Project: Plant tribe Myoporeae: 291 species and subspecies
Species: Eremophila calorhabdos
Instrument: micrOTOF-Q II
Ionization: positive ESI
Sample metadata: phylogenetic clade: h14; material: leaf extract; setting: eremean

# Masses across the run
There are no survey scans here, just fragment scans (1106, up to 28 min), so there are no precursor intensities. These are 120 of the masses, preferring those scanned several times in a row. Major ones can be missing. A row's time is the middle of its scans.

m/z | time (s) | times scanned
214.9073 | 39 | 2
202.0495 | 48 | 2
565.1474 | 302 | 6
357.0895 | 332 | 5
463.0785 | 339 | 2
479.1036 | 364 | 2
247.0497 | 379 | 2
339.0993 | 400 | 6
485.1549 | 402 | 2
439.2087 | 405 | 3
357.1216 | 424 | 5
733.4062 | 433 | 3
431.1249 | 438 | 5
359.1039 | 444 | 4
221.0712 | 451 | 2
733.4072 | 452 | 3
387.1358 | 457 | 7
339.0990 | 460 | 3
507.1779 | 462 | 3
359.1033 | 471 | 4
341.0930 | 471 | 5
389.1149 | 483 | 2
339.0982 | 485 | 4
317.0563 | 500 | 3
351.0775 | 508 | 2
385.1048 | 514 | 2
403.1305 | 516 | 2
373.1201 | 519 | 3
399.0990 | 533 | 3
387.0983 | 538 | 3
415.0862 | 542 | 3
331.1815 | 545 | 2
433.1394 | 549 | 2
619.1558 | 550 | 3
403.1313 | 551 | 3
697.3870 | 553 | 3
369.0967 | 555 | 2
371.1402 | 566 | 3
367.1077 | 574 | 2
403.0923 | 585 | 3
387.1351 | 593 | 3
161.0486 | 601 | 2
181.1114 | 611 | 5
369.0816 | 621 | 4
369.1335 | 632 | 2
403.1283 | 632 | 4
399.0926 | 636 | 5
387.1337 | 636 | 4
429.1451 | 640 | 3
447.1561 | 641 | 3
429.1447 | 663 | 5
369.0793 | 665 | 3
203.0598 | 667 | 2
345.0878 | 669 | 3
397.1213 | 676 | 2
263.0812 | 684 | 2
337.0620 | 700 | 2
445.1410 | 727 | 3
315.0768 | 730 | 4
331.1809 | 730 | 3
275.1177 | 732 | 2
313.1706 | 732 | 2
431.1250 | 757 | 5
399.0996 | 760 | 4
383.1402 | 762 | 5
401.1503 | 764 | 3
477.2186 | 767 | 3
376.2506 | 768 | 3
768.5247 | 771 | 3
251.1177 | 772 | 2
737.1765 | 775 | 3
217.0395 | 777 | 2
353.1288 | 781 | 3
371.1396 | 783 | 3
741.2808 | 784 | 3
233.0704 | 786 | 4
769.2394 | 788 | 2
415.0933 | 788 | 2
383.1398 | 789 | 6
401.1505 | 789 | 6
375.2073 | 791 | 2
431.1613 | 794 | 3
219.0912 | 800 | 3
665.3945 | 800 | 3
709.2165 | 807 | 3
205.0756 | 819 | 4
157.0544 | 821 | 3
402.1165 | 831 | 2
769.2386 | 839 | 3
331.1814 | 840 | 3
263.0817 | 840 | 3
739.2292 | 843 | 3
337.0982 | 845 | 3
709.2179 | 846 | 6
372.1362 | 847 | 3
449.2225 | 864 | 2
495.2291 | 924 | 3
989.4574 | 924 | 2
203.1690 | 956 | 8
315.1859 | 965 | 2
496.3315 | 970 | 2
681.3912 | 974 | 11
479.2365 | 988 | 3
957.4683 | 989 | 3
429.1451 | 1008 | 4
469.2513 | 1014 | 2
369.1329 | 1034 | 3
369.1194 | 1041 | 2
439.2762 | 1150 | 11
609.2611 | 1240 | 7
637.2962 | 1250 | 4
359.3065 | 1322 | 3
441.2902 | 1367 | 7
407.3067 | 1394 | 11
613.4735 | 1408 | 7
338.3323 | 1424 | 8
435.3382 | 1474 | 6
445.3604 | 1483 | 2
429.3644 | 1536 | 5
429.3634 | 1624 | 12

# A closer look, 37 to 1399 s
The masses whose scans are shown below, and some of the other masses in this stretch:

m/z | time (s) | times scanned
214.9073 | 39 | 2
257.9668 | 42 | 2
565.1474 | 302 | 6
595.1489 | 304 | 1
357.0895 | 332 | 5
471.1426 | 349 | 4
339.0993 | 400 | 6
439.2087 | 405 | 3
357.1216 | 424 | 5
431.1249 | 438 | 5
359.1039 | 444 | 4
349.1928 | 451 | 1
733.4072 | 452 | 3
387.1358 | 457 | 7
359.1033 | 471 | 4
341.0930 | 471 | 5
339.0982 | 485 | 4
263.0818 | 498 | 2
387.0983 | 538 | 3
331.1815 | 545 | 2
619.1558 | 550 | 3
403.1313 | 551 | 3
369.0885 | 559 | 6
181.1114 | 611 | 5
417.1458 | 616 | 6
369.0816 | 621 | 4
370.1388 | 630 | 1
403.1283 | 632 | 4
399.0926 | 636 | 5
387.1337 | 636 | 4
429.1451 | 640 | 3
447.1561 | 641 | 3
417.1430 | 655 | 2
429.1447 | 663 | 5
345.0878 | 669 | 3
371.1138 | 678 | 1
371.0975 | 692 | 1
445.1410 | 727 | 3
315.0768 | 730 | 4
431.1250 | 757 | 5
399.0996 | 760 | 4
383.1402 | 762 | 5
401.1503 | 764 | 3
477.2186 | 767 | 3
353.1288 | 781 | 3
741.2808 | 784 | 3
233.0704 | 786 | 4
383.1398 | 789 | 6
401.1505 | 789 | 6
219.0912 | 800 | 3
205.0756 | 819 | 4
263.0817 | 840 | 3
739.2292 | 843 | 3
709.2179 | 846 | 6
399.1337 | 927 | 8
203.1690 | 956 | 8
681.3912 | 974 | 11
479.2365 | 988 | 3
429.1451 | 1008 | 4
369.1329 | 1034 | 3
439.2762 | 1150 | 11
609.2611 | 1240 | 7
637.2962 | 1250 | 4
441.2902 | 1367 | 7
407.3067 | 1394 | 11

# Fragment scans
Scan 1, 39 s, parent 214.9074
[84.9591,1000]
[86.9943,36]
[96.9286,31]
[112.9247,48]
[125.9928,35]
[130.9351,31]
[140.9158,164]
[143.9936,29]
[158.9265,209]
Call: Reads as inorganic or metal-containing ion. Estimated probability 0.80.

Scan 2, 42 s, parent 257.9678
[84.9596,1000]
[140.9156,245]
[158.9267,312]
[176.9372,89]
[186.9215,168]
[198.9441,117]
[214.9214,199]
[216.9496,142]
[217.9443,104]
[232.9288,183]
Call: Reads as inorganic or metal-containing ion. Estimated probability 0.80.

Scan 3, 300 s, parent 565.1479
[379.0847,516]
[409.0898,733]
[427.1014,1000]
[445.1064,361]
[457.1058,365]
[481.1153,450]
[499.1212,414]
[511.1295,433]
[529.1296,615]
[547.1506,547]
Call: [M+H]+ of C26H28O14; probably Isoschaftoside, O=c1cc(-c2ccc(O)cc2)oc2c(C3OC(CO)C(O)C(O)C3O)c(O)c(C3OCC(O)C(O)C3O)c(O)c12 or a near isomer. Estimated probability 0.88. Class: Flavonoids. This scan alone may not settle the call.
Peak assignments:
  379.0847: C14H19O12+ (C12H10O2 lost)
  427.1014: C22H19O9+ (C4H10O5 lost)
  481.1153: C25H21O10+
  499.1212: C25H23O11+
  529.1296: C26H25O12+ (2 H2O lost)
  547.1506: C26H27O13+ (H2O lost)
Ranked candidates for C26H28O14 [M+H]+:
  0.25 Isoschaftoside, O=c1cc(-c2ccc(O)cc2)oc2c(C3OC(CO)C(O)C(O)C3O)c(O)c(C3OCC(O)C(O)C3O)c(O)c12
  0.22 Schaftoside, O=c1cc(-c2ccc(O)cc2)oc2c(C3OCC(O)C(O)C3O)c(O)c(C3OC(CO)C(O)C(O)C3O)c(O)c12
  0.53 not listed

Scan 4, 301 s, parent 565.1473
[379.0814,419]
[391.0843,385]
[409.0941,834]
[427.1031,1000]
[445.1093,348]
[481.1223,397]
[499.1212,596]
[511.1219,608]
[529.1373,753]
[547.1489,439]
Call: [M+H]+ of C26H28O14; probably Isoschaftoside, O=c1cc(-c2ccc(O)cc2)oc2c(C3OC(CO)C(O)C(O)C3O)c(O)c(C3OCC(O)C(O)C3O)c(O)c12 or a near isomer. Estimated probability 0.88. Class: Flavonoids. This scan alone may not settle the call.
Peak assignments:
  391.0843: C15H19O12+ (C11H10O2 lost)
  409.0941: C15H21O13+ (C11H8O lost)
  445.1093: C22H21O10+ (C4H8O4 lost)
  499.1212: C25H23O11+
  511.1219: C26H23O11+ (3 H2O lost)
  529.1373: C26H25O12+ (2 H2O lost)
  547.1489: C26H27O13+ (H2O lost)
Ranked candidates for C26H28O14 [M+H]+:
  0.25 Isoschaftoside, O=c1cc(-c2ccc(O)cc2)oc2c(C3OC(CO)C(O)C(O)C3O)c(O)c(C3OCC(O)C(O)C3O)c(O)c12
  0.22 Schaftoside, O=c1cc(-c2ccc(O)cc2)oc2c(C3OCC(O)C(O)C3O)c(O)c(C3OC(CO)C(O)C(O)C3O)c(O)c12
  0.53 not listed

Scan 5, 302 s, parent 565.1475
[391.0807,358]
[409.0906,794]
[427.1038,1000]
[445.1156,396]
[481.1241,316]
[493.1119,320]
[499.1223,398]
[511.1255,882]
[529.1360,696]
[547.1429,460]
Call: [M+H]+ of C26H28O14; probably Isoschaftoside, O=c1cc(-c2ccc(O)cc2)oc2c(C3OC(CO)C(O)C(O)C3O)c(O)c(C3OCC(O)C(O)C3O)c(O)c12 or a near isomer. Estimated probability 0.88. Class: Flavonoids. This scan alone may not settle the call.
Peak assignments:
  445.1156: C22H21O10+ (C4H8O4 lost)
  493.1119: C26H21O10+
  499.1223: C25H23O11+
  511.1255: C26H23O11+ (3 H2O lost)
  529.1360: C26H25O12+ (2 H2O lost)
  547.1429: C26H27O13+ (H2O lost)
Ranked candidates for C26H28O14 [M+H]+:
  0.25 Isoschaftoside, O=c1cc(-c2ccc(O)cc2)oc2c(C3OC(CO)C(O)C(O)C3O)c(O)c(C3OCC(O)C(O)C3O)c(O)c12
  0.22 Schaftoside, O=c1cc(-c2ccc(O)cc2)oc2c(C3OCC(O)C(O)C3O)c(O)c(C3OC(CO)C(O)C(O)C3O)c(O)c12
  0.53 not listed

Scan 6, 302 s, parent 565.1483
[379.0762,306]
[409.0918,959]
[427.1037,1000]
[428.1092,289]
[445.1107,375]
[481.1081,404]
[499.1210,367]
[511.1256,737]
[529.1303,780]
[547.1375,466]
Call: [M+H]+ of C26H28O14; probably Isoschaftoside, O=c1cc(-c2ccc(O)cc2)oc2c(C3OC(CO)C(O)C(O)C3O)c(O)c(C3OCC(O)C(O)C3O)c(O)c12 or a near isomer. Estimated probability 0.88. Class: Flavonoids. This scan alone may not settle the call.
Peak assignments:
  445.1107: C22H21O10+ (C4H8O4 lost)
  481.1081: C25H21O10+
  499.1210: C25H23O11+
  511.1256: C26H23O11+ (3 H2O lost)
  529.1303: C26H25O12+ (2 H2O lost)
Ranked candidates for C26H28O14 [M+H]+:
  0.25 Isoschaftoside, O=c1cc(-c2ccc(O)cc2)oc2c(C3OC(CO)C(O)C(O)C3O)c(O)c(C3OCC(O)C(O)C3O)c(O)c12
  0.22 Schaftoside, O=c1cc(-c2ccc(O)cc2)oc2c(C3OCC(O)C(O)C3O)c(O)c(C3OC(CO)C(O)C(O)C3O)c(O)c12
  0.53 not listed

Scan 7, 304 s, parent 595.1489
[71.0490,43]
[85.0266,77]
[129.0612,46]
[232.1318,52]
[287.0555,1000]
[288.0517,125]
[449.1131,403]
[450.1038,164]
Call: Ion C30H27O13+, likely [M+H]+ of C30H26O13; structure open. Estimated probability 0.73. Class: Flavonoids.
Peak assignments:
  71.0490: C4H7O+
  85.0266: C4H5O2+
  287.0555: C15H11O6+
Ranked candidates for C30H26O13 [M+H]+:
  0.10 Tiliroside, O=C(C=Cc1ccc(O)cc1)OCC1OC(Oc2c(-c3ccc(O)cc3)oc3cc(O)cc(O)c3c2=O)C(O)C(O)C1O
  0.05 buddlenoid A, O=C(C=Cc1ccc(O)cc1)OCC1OC(Oc2cc(O)c3c(=O)c(O)c(-c4ccc(O)cc4)oc3c2)C(O)C(O)C1O
  0.04 O=C(C=Cc1ccc(O)cc1)OCC1OC(Oc2cc3c(O)cc(=O)cc-3oc2-c2ccc(O)c(O)c2)C(O)C(O)C1O
  0.03 7-O-(4-Hydroxycinnamoyl) astragalin, O=C(C=Cc1ccc(O)cc1)Oc1cc(O)c2c(=O)c(OC3OC(CO)C(O)C(O)C3O)c(-c3ccc(O)cc3)oc2c1
  0.78 not listed

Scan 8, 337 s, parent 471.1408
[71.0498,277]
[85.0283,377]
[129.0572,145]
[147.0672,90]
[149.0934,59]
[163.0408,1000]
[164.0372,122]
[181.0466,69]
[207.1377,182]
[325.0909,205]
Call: Reads as metal adduct ion. Estimated probability 0.58.

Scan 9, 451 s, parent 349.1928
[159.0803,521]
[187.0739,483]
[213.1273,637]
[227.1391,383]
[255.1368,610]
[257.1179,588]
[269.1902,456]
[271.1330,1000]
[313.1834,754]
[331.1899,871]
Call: Probably not a sample metabolite as such: calcium adduct ion, CaC16H32NO3Na+. Estimated probability 0.52.

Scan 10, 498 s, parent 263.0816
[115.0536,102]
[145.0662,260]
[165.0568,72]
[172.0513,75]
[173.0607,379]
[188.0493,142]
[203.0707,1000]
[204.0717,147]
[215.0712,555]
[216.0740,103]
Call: Reads as metal adduct ion. Estimated probability 0.55.

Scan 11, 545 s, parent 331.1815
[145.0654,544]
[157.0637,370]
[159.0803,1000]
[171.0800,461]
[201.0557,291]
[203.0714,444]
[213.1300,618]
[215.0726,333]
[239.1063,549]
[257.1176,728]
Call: Probably not a sample metabolite as such: calcium adduct ion, CaC15H31O5+. Estimated probability 0.57.

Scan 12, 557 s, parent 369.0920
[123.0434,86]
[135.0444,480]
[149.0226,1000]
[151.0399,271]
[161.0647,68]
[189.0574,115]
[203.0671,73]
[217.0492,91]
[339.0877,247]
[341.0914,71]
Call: Ion formula C20H17O7+; adduct and structure open. This scan alone may not settle the call. Estimated probability 0.96.
Peak assignments:
  123.0434: C7H7O2+
  151.0399: C8H7O3+
  217.0492: C12H9O4+ (C8H8O3 lost)
  339.0877: C19H15O6+ (CH2O lost)

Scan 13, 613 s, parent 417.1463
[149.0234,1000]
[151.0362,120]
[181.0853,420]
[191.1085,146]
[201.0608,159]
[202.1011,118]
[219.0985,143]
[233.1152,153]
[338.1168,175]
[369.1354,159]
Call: Probably not a sample metabolite as such: calcium adduct ion, CaC17H29O9+. Estimated probability 0.54.

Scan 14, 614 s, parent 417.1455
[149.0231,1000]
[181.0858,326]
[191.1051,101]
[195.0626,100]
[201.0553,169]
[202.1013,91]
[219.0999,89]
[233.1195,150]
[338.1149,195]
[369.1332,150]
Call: Probably not a sample metabolite as such: calcium adduct ion, CaC17H29O9+. Estimated probability 0.54.

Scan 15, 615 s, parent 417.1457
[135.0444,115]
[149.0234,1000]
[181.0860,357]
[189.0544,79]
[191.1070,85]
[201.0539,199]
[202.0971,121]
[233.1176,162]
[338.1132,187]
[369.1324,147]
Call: Probably not a sample metabolite as such: calcium adduct ion, CaC17H29O9+. Estimated probability 0.54.

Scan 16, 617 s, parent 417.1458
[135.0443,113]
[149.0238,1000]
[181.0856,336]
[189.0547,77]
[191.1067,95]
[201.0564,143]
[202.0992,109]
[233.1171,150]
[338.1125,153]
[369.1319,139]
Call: Probably not a sample metabolite as such: calcium adduct ion, CaC17H29O9+. Estimated probability 0.54.

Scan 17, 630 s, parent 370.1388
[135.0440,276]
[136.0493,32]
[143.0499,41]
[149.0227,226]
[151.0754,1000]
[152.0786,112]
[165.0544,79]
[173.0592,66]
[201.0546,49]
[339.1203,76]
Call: Ion formula C21H21O6+; adduct and structure open. The selected precursor is its M+1 isotope peak. Estimated probability 0.98.

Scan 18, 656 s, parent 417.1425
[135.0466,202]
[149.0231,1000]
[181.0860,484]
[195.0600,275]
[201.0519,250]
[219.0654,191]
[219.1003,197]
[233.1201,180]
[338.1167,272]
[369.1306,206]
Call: Probably not a sample metabolite as such: calcium adduct ion, CaC17H29O9+. Estimated probability 0.54.

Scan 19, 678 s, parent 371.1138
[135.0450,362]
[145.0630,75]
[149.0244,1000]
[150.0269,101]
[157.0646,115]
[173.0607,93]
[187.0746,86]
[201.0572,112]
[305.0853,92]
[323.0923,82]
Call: Ion C20H19O7+, likely [M+H]+ of C20H18O7; structure open. Estimated probability 0.89. Class: Furanoid lignans.
Peak assignments:
  145.0630: C10H9O+
  157.0646: C11H9O+
  187.0746: C12H11O2+ (C8H8O5 lost)
  323.0923: C19H15O5+ (CH4O2 lost)
Ranked candidates for C20H18O7 [M+H]+:
  0.15 Sesaminone, O=C(c1ccc2c(c1)OCO2)C1COC(c2ccc3c(c2)OCO3)C1CO
  0.09 4-Hydroxysesamin, OC1OC(c2ccc3c(c2)OCO3)C2COC(c3ccc4c(c3)OCO4)C12
  0.07 paulownin, OC12COC(c3ccc4c(c3)OCO4)C1COC2c1ccc2c(c1)OCO2
  0.03 OC1OCC2C(c3ccc4c(c3)OCO4)OC(c3ccc4c(c3)OCO4)C12
  0.03 OC1(c2ccc3c(c2)OCO3)OCC2C(c3ccc4c(c3)OCO4)OCC21 (in silico)
  0.63 not listed

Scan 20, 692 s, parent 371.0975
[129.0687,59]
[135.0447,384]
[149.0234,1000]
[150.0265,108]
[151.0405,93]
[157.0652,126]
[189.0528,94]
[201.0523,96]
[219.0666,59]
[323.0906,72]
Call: Tentative composition C16H19O10+. The call may need more than this one scan. Estimated probability 0.53.
Peak assignments:
  129.0687: C10H9+
  151.0405: C8H7O3+
  157.0652: C11H9O+
  189.0528: C11H9O3+ (C5H10O7 lost)
  201.0523: C12H9O3+ (C4H10O7 lost)
  219.0666: C12H11O4+ (C4H8O6 lost)

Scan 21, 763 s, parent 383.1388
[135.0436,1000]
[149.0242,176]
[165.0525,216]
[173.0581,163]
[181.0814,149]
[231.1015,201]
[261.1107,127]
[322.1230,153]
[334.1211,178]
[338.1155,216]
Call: Probably not a sample metabolite as such: calcium adduct ion, CaC14H31O7S+. Estimated probability 0.68.

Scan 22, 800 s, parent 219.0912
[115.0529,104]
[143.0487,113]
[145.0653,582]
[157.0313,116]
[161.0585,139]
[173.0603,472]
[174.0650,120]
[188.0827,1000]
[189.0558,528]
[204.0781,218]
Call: Probably not a sample metabolite as such: calcium adduct ion, CaC8H19O4+. Estimated probability 0.66.

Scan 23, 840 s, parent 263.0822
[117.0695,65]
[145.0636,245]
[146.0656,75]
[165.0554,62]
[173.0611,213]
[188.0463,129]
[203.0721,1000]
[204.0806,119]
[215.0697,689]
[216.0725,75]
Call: Reads as metal adduct ion. Estimated probability 0.55.

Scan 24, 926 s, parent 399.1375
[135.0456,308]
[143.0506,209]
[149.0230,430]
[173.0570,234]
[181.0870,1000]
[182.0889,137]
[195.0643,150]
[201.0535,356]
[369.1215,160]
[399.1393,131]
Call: Tentative composition C22H23O7+. Estimated probability 0.69.
Peak assignments:
  143.0506: C10H7O+
  181.0870: C10H13O3+
  195.0643: C10H11O4+
  201.0535: C12H9O3+ (C10H14O4 lost)
  399.1393: precursor

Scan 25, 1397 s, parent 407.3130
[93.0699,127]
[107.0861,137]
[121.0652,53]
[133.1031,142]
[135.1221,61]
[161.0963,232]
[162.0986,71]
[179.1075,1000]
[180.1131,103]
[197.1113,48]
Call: Ion C25H43O4+, likely [M+H]+ of C25H42O4; structure open. Estimated probability 0.89.
Peak assignments:
  93.0699: C7H9+
  107.0861: C8H11+
  121.0652: C8H9O+
  161.0963: C11H13O+
  179.1075: C11H15O2+
Ranked candidates for C25H42O4 [M+H]+:
  0.21 CCCCCCCCCCCCCC(=O)OC1CC(C)(C)C2=CC(=O)OC2(C)C1 (in silico)
  0.79 not listed

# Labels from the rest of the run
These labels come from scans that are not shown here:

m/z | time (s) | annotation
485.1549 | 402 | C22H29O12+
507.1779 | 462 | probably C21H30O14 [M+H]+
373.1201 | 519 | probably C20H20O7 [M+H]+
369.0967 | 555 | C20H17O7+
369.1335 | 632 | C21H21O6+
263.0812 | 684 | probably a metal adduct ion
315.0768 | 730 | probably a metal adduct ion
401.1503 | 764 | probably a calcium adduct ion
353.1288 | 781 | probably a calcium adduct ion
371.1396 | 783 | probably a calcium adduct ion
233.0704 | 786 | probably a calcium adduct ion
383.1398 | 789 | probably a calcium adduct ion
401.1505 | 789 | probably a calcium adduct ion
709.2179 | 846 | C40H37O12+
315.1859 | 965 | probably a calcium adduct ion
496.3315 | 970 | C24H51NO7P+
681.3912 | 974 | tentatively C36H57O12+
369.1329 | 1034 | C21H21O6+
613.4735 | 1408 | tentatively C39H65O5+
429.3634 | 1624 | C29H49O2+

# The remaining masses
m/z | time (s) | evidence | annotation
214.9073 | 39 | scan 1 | probably an inorganic or metal-containing ion
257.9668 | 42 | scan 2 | probably an inorganic or metal-containing ion
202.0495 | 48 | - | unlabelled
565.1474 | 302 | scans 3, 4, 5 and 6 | likely Isoschaftoside or an isomer, C26H28O14 [M+H]+
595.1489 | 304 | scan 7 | probably C30H26O13 [M+H]+
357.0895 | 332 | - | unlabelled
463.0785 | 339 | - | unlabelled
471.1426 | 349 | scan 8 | probably a metal adduct ion
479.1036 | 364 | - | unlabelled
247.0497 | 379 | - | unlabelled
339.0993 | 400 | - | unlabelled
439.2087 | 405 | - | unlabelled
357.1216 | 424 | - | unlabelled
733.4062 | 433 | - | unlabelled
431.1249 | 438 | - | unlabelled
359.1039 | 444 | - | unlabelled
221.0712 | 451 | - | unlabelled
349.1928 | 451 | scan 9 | probably a calcium adduct ion
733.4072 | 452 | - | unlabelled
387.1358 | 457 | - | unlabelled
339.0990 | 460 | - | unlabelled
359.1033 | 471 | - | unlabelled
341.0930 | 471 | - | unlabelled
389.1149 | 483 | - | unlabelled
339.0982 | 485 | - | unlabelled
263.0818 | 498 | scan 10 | probably a metal adduct ion
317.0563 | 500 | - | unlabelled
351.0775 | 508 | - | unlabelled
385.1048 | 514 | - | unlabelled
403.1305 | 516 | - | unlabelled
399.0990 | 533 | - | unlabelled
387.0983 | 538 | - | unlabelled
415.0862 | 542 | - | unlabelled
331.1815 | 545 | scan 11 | probably a calcium adduct ion
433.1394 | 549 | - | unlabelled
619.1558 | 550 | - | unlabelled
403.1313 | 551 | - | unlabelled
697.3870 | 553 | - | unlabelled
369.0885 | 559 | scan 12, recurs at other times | probably C20H17O7+ (perhaps background, or a peak's tail)
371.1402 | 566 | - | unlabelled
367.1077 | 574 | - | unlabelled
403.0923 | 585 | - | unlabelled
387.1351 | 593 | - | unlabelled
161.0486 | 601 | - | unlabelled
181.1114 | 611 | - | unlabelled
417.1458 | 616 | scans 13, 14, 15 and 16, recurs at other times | probably a calcium adduct ion (perhaps background, or a peak's tail)
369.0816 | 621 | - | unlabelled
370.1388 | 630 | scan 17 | perhaps an isotope peak of C21H21O6+
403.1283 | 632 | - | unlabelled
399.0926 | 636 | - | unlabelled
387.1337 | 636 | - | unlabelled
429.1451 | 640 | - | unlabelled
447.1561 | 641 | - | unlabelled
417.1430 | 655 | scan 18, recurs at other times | probably a calcium adduct ion (perhaps background, or a peak's tail)
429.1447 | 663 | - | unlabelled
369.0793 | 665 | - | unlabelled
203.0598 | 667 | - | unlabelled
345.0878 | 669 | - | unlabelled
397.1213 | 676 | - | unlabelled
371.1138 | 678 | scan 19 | probably C20H18O7 [M+H]+
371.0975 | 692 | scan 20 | tentatively C16H19O10+
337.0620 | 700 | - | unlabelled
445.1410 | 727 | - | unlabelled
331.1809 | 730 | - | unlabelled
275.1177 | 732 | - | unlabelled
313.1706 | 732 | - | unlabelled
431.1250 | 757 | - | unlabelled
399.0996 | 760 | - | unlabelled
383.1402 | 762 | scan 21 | probably a calcium adduct ion
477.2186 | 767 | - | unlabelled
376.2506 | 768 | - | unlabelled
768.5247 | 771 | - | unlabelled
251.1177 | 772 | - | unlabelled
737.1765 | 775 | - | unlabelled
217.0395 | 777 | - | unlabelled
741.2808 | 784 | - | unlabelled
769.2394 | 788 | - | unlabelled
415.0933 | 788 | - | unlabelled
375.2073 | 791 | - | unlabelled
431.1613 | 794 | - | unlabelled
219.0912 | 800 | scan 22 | probably a calcium adduct ion
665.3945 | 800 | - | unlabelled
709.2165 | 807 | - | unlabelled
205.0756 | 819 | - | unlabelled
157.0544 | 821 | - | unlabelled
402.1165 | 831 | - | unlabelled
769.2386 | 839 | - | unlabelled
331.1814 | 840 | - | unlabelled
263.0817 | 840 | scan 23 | probably a metal adduct ion
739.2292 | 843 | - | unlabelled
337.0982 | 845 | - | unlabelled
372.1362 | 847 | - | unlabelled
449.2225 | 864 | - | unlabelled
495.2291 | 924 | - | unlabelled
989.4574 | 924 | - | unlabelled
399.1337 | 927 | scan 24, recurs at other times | tentatively C22H23O7+ (perhaps background, or a peak's tail)
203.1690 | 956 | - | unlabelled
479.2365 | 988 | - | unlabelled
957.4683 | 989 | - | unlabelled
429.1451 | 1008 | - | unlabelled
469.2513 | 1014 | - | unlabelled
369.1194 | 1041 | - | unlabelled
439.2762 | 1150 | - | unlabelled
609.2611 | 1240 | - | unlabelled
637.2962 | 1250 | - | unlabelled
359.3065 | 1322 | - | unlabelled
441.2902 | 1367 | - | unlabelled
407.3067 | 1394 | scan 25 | probably C25H42O4 [M+H]+
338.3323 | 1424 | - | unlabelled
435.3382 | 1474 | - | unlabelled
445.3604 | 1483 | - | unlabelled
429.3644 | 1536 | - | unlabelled